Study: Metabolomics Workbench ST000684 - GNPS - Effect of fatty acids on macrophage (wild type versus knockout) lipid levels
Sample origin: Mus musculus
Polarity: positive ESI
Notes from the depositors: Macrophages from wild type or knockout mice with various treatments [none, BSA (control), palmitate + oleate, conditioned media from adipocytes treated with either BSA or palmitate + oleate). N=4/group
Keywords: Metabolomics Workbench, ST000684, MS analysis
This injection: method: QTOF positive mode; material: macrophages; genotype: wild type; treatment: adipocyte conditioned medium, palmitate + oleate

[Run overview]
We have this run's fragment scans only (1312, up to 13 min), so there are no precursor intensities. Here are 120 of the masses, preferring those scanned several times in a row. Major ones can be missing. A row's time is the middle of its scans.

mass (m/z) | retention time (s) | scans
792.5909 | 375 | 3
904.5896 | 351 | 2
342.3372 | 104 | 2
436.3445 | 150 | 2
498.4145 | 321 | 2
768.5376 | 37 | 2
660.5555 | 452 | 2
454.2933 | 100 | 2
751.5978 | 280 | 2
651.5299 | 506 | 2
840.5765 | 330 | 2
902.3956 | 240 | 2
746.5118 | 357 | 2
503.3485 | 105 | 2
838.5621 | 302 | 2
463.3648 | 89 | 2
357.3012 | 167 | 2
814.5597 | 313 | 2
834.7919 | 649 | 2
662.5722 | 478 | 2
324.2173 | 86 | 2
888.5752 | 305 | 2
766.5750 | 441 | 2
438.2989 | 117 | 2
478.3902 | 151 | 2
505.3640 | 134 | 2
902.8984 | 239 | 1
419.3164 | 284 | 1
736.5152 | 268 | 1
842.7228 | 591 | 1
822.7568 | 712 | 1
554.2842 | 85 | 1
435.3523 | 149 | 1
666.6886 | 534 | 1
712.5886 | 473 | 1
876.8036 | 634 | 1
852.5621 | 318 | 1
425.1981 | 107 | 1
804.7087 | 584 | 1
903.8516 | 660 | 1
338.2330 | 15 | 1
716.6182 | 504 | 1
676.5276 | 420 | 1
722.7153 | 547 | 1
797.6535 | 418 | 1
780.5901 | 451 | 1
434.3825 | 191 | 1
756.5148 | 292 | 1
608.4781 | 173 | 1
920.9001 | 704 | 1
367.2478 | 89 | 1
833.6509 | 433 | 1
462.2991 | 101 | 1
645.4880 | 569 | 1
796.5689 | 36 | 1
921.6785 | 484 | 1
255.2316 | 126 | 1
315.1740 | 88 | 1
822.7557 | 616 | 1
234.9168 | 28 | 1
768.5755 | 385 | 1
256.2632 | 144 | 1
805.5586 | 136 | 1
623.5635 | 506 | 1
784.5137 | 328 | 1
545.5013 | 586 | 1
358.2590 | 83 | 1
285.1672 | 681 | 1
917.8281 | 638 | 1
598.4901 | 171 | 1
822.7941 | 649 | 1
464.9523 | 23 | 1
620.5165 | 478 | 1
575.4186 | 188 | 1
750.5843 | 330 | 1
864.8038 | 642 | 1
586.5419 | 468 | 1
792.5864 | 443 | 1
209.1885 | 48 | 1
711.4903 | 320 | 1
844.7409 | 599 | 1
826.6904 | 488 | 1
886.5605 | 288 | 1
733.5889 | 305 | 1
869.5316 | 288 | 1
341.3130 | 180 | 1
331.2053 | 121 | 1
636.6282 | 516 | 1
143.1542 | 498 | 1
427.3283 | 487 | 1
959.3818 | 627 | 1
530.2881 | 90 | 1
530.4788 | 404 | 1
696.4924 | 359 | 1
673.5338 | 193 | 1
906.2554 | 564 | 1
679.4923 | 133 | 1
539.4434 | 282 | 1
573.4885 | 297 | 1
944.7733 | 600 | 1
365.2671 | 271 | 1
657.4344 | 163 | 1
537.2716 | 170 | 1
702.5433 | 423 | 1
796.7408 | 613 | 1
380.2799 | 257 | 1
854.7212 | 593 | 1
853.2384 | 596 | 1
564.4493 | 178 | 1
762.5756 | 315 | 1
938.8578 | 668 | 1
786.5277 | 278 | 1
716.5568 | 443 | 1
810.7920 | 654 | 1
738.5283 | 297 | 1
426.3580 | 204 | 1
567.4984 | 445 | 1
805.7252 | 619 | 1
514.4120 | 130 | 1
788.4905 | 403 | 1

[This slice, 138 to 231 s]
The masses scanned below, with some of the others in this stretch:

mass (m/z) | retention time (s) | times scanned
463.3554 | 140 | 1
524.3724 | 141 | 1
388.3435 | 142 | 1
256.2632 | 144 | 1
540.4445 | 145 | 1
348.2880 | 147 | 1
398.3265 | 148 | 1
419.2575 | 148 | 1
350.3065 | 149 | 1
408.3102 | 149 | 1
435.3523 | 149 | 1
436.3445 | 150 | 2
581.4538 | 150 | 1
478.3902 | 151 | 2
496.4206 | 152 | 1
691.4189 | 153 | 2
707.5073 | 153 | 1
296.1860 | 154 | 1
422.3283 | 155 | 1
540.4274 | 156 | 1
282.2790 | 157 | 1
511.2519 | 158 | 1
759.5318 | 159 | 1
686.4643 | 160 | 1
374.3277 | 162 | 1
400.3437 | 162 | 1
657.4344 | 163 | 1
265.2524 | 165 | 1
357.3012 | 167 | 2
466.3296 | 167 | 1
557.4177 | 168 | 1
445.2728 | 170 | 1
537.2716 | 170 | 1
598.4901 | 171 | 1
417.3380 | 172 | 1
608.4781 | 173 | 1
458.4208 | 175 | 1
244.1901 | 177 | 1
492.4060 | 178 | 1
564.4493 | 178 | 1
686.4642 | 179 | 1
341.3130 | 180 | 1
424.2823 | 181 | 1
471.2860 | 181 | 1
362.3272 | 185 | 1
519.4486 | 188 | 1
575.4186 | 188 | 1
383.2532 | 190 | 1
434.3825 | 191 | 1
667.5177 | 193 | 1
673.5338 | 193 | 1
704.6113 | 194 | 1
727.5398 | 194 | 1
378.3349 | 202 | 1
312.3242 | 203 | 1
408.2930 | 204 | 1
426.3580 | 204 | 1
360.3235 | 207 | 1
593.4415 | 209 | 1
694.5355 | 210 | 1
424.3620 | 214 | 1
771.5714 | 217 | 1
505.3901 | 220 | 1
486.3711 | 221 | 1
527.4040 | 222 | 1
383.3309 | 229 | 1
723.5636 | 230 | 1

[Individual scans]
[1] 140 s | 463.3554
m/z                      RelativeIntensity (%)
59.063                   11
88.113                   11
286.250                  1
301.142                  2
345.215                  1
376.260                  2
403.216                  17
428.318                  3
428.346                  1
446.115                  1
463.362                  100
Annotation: Mass differences fit H2O + NH3 to 428.318. By mass alone: 88.113 C5H14N+.

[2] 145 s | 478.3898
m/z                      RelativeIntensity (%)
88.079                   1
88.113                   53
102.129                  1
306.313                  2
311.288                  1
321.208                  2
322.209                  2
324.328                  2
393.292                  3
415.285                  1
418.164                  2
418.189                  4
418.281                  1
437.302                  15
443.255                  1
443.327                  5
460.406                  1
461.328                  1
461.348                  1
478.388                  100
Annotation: Ion formula probably C29H52NO4+. A better scan would help confirm this.
Peaks: 478.388: precursor; 306.313: C21H40N+; 88.113: C5H14N+

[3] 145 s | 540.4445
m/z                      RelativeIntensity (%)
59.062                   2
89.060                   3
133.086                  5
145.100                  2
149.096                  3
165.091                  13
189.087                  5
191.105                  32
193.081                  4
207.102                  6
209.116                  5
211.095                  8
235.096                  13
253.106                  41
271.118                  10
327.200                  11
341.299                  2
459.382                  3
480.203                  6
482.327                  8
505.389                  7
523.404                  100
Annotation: Ion formula probably C28H62NO8+. A better scan would help confirm this.

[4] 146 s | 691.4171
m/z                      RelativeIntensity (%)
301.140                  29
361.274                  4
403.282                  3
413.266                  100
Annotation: Ion formula probably C40H60NaO8+. A better scan would help confirm this.
Peaks: 301.140: C16H22NaO4+

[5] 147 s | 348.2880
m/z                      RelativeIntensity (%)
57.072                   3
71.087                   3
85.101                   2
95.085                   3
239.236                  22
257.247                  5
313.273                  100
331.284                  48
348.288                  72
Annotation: Tentatively the lipid NAE 18:1 (C20H39NO2, [M+Na]+). Another ion of the same compound would help confirm this.
Peaks: 348.288: precursor; 257.247: C16H33O2+ loss of C4H6NNa; 239.236: C16H31O+

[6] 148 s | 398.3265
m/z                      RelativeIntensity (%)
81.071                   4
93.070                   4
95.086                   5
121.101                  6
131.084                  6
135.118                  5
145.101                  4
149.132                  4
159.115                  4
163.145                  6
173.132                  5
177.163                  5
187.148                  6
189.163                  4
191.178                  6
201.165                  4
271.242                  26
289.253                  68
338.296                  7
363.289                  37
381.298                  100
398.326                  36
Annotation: The ion is C23H44NO4+. Class: Glycerolipids.
Peaks: 398.326: precursor; 381.298: C23H41O4+ loss of NH3; 363.289: C23H39O3+ loss of H2O + NH3; 289.253: C20H33O+; 271.242: C20H31+; 187.148: C14H19+; 177.163: C13H21+; 173.132: C13H17+; 149.132: C11H17+; 145.101: C11H13+; 135.118: C10H15+; 121.101: C9H13+; 95.086: C7H11+; 93.070: C7H9+; 81.071: C6H9+

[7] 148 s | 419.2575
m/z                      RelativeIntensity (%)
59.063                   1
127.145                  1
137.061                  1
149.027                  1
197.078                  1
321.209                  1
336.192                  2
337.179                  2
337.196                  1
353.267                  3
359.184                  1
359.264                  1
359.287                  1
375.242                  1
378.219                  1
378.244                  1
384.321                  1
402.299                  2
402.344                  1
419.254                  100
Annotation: Ion formula probably C23H40KO4+. Another ion of the same compound would help confirm this.

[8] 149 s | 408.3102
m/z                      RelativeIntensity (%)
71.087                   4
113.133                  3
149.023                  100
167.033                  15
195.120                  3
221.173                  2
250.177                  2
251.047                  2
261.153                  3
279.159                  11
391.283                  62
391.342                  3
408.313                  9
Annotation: Ion C24H42NO4+, likely [M+NH4]+ of C24H38O4; structure open. Class: Benzene and substituted derivatives.
Peaks: 408.313: precursor; 391.283: C24H39O4+ loss of NH3; 279.159: C16H23O4+; 167.033: C8H7O4+; 149.023: C8H5O3+

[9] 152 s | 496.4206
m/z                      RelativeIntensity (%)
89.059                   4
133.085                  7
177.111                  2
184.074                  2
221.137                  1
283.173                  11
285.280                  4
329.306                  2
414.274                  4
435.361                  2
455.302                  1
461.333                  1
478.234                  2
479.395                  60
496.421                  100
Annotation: Ion C26H58NO7+, likely [M+NH4]+ of C26H54O7; structure open.
Peaks: 496.421: precursor; 479.395: C26H55O7+ loss of NH3; 283.173: C12H27O7+

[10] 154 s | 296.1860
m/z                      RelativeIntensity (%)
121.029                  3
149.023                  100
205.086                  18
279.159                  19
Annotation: [M+NH4]+ of C16H22O4; probably Dibutyl phthalate, CCCCOC(=O)c1ccccc1C(=O)OCCCC or a near isomer. Class: Benzene and substituted derivatives.
Peaks: 279.159: C16H23O4+ loss of NH3; 149.023: C8H5O3+
Chance of each structure for C16H22O4 [M+NH4]+: 0.45 Dibutyl phthalate, CCCCOC(=O)c1ccccc1C(=O)OCCCC; 0.03 Diisobutyl phthalate, CC(C)COC(=O)c1ccccc1C(=O)OCC(C)C; 0.52 not listed

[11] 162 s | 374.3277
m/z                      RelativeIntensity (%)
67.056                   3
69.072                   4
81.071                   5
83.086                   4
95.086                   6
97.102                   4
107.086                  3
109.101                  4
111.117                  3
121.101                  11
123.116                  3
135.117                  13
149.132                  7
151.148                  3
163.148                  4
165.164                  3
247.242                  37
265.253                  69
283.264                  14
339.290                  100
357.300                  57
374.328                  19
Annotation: The ion is C21H44NO4+. Class: Glycerolipids.
Peaks: 374.328: precursor; 357.300: C21H41O4+ loss of NH3; 339.290: C21H39O3+ loss of H2O + NH3; 283.264: C18H35O2+ loss of C3H9NO2; 265.253: C18H33O+; 247.242: C18H31+; 149.132: C11H17+; 135.117: C10H15+; 121.101: C9H13+; 109.101: C8H13+; 95.086: C7H11+; 83.086: C6H11+

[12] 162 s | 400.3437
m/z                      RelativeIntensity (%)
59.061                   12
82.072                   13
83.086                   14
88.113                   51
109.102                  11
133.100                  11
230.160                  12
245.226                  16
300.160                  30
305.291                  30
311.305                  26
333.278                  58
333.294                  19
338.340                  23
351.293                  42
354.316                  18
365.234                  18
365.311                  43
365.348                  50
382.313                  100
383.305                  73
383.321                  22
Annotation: Ion formula probably C23H46NO4+.

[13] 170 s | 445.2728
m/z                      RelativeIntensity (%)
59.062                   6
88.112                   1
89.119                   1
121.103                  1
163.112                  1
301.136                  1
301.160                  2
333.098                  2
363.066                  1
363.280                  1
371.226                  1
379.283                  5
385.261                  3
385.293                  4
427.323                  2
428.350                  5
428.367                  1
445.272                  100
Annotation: Ion formula probably C25H42KO4+. Another ion of the same compound would help confirm this.

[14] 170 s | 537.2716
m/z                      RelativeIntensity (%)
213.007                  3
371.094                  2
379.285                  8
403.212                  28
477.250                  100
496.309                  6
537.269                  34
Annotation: Tentative formulas, best first: C32H38N2NaO4+, score 0.50. Mass differences fit C2H4O2 to 477.250.

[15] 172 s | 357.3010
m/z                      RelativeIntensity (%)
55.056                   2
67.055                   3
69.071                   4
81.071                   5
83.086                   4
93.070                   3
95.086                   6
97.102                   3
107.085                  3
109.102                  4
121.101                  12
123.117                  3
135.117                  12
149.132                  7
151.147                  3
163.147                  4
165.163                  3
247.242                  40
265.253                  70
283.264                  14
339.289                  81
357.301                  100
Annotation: Lipid MG 18:1 (C21H40O4, [M+H]+), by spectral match. Class: monoacylglycerol.
Peaks: 357.301: precursor; 339.289: C21H39O3+ loss of H2O; 283.264: C18H35O2+ loss of C3H6O2; 265.253: C18H33O+ loss of C3H8O3; 247.242: C18H31+; 165.163: C12H21+; 163.147: C12H19+; 151.147: C11H19+; 149.132: C11H17+; 135.117: C10H15+; 123.117: C9H15+; 121.101: C9H13+; 109.102: C8H13+; 107.085: C8H11+; 97.102: C7H13+; 95.086: C7H11+; 93.070: C7H9+; 83.086: C6H11+; 81.071: C6H9+

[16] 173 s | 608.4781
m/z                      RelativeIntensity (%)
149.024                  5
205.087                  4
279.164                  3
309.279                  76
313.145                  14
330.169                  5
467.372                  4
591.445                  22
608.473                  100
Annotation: Ion C32H66NO9+, likely [M+NH4]+ of C32H62O9; structure open. Class: Fatty Acyls.
Peaks: 608.473: precursor; 591.445: C32H63O9+ loss of NH3; 309.279: C20H37O2+; 149.024: C8H5O3+
Chance of each structure for C32H62O9 [M+NH4]+: 0.16 CCCCCCCCC=CCCCCCCCC(=O)OCCOCCOCCOCCOCCOCCOCCO (in silico); 0.84 not listed

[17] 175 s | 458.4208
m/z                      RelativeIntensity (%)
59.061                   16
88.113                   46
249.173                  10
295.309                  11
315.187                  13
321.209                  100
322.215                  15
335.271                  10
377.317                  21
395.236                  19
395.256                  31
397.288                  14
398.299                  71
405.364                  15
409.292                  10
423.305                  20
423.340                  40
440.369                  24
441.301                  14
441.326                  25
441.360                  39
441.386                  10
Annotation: By mass alone: 88.113 C5H14N+, 59.061 C2H7N2+.

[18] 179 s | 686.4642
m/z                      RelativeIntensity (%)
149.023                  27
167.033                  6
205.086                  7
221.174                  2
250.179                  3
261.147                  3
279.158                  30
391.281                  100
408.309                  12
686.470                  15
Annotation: Tentative formulas, best first: C40H64NO8+, score 0.38.

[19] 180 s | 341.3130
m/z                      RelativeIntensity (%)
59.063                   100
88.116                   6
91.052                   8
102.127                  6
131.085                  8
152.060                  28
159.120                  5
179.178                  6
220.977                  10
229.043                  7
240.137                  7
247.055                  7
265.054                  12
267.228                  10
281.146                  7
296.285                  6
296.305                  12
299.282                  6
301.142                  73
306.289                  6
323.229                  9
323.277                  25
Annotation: By mass alone: 131.085 C10H11+, 102.127 C6H16N+.

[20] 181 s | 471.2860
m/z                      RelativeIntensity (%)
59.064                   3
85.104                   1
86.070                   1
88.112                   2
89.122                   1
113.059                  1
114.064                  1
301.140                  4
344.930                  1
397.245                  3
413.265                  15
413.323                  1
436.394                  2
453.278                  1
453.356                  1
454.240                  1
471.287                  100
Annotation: By mass alone: 88.112 C5H14N+, 86.070 C3H8N3+.

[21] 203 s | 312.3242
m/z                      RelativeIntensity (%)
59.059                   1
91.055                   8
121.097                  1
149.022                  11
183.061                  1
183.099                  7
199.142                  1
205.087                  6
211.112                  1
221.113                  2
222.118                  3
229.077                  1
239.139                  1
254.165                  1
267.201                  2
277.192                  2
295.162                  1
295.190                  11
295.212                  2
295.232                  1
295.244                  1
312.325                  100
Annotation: By mass alone: 91.055 C7H7+, 59.059 C2H7N2+. Often a marker: 91.055 (benzyl or tropylium); isomers are possible.

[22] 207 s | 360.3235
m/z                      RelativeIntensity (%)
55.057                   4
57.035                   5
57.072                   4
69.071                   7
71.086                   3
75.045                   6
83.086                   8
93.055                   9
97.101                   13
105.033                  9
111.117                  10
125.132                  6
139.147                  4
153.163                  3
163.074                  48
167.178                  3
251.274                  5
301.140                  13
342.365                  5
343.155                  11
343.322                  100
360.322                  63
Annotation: [M+Na]+ of FA 22:1 amide, C22H43NO. Another ion of the same compound would help confirm this.
Peaks: 360.322: precursor; 251.274: C18H35+; 125.132: C9H17+; 111.117: C8H15+; 97.101: C7H13+; 83.086: C6H11+

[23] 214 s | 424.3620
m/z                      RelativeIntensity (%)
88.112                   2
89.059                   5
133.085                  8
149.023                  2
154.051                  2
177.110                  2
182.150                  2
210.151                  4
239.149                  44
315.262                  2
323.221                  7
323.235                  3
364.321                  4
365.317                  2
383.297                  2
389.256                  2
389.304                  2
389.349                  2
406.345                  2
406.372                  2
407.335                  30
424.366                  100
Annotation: [M+NH4]+ of C22H46O6; a weak lead is Laureth-5, CCCCCCCCCCCCOCCOCCOCCOCCOCCO or something close to it. Class: Organooxygen compounds.
Peaks: 424.366: precursor; 407.335: C22H47O6+ loss of NH3; 239.149: C10H23O6+

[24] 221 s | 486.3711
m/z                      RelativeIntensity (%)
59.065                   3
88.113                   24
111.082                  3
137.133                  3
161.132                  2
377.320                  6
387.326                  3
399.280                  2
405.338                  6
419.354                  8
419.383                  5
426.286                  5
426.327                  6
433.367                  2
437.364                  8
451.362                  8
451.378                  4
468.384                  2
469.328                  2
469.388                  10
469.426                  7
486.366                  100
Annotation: By mass alone: 161.132 C12H17+, 137.133 C10H17+.

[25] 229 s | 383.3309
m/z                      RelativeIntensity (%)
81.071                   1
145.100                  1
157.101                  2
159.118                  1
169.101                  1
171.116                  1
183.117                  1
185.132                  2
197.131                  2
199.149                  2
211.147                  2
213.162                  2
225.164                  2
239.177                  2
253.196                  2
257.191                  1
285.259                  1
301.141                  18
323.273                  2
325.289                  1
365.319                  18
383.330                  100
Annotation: The ion is C27H43O+. Class: Steroids and steroid derivatives.
Peaks: 383.330: precursor; 365.319: C27H41+ loss of H2O; 323.273: C24H35+ loss of C3H8O; 285.259: C21H33+ loss of C6H10O; 253.196: C19H25+; 225.164: C17H21+; 211.147: C16H19+; 199.149: C15H19+; 197.131: C15H17+; 185.132: C14H17+; 183.117: C14H15+; 171.116: C13H15+; 169.101: C13H13+; 157.101: C12H13+
Chance of each structure: 0.14 CC(C)CCCC(C)C1CC=C2C3=C(CCC21C)C1(C)CCC(O)CC1=CC3 as [M+H]+; 0.04 Cholesta-5,7-diene-1,3-diol, CC(C)CCCC(C)C1CCC2C3=CC=C4CC(O)CC(O)C4(C)C3CCC21C as [M+H-H2O]+; 0.03 7alpha,12alpha-dihydroxy-5beta-cholestan-3-one, CC(C)CCCC(C)C1CCC2C3C(O)CC4CC(=O)CCC4(C)C3CC(O)C12C as [M+H-2H2O]+; 0.79 not listed

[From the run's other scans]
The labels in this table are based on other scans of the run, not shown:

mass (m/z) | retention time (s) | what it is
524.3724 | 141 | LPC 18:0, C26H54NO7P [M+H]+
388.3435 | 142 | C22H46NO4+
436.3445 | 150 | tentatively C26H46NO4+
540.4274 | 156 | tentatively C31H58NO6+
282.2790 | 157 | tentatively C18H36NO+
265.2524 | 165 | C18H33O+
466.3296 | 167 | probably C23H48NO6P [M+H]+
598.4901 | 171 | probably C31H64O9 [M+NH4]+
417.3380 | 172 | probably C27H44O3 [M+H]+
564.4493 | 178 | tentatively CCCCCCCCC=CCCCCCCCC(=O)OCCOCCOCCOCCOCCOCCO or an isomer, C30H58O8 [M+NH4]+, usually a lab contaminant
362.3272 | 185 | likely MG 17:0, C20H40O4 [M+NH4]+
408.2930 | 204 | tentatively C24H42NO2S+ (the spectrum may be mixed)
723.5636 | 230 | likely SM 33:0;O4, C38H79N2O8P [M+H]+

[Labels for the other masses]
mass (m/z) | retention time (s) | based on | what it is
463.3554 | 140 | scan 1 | unknown
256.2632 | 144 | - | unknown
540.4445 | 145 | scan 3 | tentatively C28H62NO8+
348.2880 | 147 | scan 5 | tentatively NAE 18:1, C20H39NO2 [M+Na]+
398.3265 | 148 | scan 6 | C23H44NO4+
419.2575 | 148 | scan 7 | tentatively C23H40KO4+
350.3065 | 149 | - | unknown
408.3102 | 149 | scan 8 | probably C24H38O4 [M+NH4]+
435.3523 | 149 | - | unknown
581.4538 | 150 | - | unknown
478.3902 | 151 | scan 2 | tentatively C29H52NO4+
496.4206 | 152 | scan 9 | probably C26H54O7 [M+NH4]+
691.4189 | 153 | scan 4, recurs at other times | tentatively C40H60NaO8+ (perhaps background, or a peak's tail)
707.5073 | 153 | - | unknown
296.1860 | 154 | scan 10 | likely Dibutyl phthalate or an isomer, C16H22O4 [M+NH4]+, usually a lab contaminant
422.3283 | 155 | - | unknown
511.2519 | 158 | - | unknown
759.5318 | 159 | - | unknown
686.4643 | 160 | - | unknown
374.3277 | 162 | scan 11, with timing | probably [M+NH4]+ of the molecule that gives 357.3012 (putatively MG 18:1)
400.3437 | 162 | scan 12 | tentatively C23H46NO4+
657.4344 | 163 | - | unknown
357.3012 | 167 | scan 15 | putatively MG 18:1, C21H40O4 [M+H]+
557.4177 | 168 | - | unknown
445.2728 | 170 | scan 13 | tentatively C25H42KO4+
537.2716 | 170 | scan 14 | unknown
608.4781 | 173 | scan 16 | probably C32H62O9 [M+NH4]+
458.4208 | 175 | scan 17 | unknown
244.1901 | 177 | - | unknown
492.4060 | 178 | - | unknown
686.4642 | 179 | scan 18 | unknown
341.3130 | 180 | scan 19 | unknown
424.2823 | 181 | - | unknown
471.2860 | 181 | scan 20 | unknown
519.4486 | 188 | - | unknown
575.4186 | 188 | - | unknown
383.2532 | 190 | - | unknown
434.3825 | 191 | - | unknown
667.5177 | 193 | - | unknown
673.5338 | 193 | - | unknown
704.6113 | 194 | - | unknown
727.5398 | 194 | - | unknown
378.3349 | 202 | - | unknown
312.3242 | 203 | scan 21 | unknown
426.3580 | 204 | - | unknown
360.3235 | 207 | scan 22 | likely FA 22:1 amide, C22H43NO [M+Na]+, usually a lab contaminant
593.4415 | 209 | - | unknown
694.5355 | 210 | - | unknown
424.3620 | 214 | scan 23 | tentatively Laureth-5 or an isomer, C22H46O6 [M+NH4]+, usually a lab contaminant
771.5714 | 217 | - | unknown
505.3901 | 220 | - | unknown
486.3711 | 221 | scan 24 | unknown
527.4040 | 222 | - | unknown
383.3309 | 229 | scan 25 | C27H43O+

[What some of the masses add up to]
- At 167 s, 2 masses probably come from one molecule, putatively MG 18:1 (C21H40O4): 357.3012 [M+H]+ and 374.3277 [M+NH4]+.